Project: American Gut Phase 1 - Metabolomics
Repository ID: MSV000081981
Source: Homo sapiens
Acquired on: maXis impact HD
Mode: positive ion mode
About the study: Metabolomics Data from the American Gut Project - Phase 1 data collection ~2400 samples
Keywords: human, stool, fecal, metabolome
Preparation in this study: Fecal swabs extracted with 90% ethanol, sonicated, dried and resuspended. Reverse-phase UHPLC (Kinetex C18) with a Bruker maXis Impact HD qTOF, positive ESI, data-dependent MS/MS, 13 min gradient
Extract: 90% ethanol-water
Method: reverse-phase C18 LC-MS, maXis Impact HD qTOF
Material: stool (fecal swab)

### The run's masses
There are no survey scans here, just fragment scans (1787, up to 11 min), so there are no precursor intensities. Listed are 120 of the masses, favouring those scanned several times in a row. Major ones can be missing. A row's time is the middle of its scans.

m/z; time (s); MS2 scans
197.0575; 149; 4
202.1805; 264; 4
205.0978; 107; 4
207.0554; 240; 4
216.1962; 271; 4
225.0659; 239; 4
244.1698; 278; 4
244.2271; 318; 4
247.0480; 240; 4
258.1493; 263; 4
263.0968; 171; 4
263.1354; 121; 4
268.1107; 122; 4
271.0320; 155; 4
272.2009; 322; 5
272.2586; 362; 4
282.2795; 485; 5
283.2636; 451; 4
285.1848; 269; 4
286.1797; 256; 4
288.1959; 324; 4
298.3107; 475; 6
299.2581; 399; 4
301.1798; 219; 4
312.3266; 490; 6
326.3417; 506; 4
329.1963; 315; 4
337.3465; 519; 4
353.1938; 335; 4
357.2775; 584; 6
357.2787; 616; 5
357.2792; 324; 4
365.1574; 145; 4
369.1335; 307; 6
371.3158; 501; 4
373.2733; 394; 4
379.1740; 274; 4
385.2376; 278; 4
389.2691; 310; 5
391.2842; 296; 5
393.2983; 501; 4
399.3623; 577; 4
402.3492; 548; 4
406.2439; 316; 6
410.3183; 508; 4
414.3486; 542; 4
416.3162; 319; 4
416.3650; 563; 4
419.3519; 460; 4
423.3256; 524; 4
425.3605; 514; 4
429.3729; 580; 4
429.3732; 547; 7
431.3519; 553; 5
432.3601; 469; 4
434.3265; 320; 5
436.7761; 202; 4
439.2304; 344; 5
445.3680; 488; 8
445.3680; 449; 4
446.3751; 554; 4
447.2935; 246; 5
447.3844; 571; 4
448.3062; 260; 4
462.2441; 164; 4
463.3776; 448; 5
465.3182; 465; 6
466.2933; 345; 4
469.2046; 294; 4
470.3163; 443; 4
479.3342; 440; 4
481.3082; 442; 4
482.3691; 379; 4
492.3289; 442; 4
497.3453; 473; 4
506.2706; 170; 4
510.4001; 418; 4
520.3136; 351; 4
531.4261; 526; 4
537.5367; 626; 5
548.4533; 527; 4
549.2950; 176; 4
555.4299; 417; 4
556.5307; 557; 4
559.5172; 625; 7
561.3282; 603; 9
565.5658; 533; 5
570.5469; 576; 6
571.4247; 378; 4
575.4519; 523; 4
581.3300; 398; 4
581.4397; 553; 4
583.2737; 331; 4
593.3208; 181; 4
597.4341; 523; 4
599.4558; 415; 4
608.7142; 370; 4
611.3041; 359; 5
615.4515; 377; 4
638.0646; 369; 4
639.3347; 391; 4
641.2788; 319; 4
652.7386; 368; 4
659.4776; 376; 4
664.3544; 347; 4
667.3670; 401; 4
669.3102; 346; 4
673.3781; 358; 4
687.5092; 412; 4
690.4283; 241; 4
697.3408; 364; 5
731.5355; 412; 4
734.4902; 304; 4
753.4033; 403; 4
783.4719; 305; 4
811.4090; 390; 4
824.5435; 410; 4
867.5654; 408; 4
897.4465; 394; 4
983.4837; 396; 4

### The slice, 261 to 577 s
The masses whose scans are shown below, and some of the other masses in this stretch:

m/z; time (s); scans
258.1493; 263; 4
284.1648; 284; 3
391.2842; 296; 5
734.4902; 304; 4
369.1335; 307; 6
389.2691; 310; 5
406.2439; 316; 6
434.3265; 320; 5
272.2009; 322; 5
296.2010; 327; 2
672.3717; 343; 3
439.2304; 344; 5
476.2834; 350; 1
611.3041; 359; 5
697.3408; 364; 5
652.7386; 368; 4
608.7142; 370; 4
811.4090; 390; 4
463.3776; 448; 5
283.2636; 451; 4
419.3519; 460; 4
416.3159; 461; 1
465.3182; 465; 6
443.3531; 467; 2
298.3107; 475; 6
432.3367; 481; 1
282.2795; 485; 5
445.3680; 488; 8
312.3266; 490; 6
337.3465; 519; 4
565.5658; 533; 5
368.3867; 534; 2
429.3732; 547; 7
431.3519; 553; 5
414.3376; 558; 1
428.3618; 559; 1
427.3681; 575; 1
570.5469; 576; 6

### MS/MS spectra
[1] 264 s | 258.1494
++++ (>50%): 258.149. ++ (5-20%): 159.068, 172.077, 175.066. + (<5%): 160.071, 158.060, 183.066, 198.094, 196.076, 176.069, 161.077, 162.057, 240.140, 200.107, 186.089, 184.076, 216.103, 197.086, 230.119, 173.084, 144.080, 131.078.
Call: Likely formula C16H19NO2 ([M+H]+, ion C16H20NO2+). This scan alone may not settle the call.
Peak assignments:
  258.149 C16H20NO2+ (precursor)
  216.103 C13H14NO2+ loss of C3H6
  200.107 C13H14NO+ loss of C3H6O
  196.076 C13H10NO+
  184.076 C12H10NO+ loss of C4H10O
  172.077 C11H10NO+ loss of C5H10O
  159.068 C10H9NO+•
  158.060 C10H8NO+
  144.080 C10H10N+

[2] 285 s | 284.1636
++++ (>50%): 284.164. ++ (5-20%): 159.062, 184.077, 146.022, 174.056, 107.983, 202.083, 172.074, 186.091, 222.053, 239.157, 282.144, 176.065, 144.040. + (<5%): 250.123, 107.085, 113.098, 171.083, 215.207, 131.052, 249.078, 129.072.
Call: Ion formula probably C18H22NO2+. This scan alone may not settle the call.

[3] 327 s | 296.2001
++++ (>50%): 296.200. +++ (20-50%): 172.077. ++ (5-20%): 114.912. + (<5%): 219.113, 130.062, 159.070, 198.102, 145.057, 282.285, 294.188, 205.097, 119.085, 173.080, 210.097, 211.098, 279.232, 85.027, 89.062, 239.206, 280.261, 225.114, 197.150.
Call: Ion formula probably C20H26NO+. This scan alone may not settle the call.

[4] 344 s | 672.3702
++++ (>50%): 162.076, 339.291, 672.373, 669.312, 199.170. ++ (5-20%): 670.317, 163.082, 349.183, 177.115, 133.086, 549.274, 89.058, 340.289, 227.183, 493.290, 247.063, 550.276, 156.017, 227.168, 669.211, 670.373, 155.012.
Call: Small ions: 162.076 C6H12NO4+, 133.086 C6H13O3+.

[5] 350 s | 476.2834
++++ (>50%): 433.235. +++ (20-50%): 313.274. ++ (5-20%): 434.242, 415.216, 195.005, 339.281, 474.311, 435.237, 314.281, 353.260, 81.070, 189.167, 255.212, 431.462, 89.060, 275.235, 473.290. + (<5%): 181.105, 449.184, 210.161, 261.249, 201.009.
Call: Small ions: 89.060 C4H9O2+, 81.070 C6H9+.

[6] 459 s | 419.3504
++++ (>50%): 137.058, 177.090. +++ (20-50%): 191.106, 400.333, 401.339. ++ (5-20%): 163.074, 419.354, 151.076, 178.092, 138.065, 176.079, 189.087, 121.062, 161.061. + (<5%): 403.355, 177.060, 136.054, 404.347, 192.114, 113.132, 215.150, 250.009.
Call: Precursor loses H2O to 401.339. Small ions: 151.076 C9H11O2+.

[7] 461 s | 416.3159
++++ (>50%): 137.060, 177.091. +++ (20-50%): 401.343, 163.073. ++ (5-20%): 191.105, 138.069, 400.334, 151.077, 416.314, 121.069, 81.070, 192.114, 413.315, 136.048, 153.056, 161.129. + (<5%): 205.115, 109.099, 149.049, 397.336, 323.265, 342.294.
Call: Ion formula probably C26H42NO3+. This scan alone may not settle the call.
Peak assignments:
  416.314 C26H42NO3+ (precursor)
  177.091 C11H13O2+
  153.056 C8H9O3+
  137.060 C8H9O2+
  81.070 C6H9+

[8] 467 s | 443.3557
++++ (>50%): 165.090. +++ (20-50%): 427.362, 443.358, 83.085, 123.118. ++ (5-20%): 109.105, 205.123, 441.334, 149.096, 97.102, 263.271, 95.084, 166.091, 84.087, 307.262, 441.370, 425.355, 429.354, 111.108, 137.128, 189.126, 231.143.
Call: Small ions: 149.096 C10H13O+, 97.102 C7H13+, 83.085 C6H11+.

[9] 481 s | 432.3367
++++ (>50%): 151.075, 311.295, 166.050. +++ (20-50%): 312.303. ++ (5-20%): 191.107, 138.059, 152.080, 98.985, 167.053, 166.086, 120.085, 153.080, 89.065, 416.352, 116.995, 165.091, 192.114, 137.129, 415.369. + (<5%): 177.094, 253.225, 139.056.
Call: Small ions: 166.086 C9H12NO2+, 165.091 C10H13O2+.

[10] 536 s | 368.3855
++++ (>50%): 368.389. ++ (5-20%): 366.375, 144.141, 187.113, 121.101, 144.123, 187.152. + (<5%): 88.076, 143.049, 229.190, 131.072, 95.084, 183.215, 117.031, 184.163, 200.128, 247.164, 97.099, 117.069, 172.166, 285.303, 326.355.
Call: Small ions: 121.101 C9H13+, 88.076 C4H10NO+.

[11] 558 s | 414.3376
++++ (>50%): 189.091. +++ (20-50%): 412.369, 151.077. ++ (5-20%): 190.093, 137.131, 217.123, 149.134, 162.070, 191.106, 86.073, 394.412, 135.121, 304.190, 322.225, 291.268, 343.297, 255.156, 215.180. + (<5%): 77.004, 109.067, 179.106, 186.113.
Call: Formula candidates: C27H44NO2+, score 0.27.

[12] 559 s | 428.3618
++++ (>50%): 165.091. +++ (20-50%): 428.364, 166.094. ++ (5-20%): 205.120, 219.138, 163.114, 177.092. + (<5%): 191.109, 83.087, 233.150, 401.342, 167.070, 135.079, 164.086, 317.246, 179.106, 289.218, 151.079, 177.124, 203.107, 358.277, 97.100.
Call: Ion formula probably C29H47O2+. The selected precursor is its M+1 isotope peak.

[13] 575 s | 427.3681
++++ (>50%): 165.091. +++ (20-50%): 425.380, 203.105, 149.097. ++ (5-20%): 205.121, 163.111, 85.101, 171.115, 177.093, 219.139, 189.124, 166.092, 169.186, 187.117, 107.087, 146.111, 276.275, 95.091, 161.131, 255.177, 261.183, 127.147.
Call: Small ions: 165.091 C10H13O2+, 163.111 C11H15O+, 85.101 C6H13+.

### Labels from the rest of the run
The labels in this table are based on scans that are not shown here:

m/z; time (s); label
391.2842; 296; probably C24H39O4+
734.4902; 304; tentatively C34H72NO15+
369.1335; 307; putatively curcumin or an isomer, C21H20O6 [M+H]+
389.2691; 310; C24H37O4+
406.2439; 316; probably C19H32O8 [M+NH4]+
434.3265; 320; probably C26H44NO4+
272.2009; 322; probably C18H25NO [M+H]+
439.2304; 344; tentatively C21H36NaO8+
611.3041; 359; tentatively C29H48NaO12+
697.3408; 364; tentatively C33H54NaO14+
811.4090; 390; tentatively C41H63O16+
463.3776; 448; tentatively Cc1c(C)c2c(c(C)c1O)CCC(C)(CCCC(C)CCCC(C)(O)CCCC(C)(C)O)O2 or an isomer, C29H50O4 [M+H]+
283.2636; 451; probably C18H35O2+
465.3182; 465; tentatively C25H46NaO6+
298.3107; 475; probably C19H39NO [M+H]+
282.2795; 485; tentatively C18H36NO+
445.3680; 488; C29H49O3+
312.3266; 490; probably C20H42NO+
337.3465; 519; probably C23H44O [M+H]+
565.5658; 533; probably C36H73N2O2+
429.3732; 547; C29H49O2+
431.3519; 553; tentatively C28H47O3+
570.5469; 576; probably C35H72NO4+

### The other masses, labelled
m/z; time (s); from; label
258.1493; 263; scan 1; probably C16H19NO2 [M+H]+
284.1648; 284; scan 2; tentatively C18H22NO2+
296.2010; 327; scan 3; tentatively C20H26NO+
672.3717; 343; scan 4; unlabelled
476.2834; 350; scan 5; unlabelled
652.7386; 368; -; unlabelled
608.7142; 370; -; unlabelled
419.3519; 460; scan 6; unlabelled
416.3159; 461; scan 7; tentatively C26H42NO3+
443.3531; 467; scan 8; unlabelled
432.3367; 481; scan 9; unlabelled
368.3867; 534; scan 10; unlabelled
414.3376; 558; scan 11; unlabelled
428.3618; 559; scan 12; perhaps an isotope peak of C29H47O2+
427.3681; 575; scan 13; unlabelled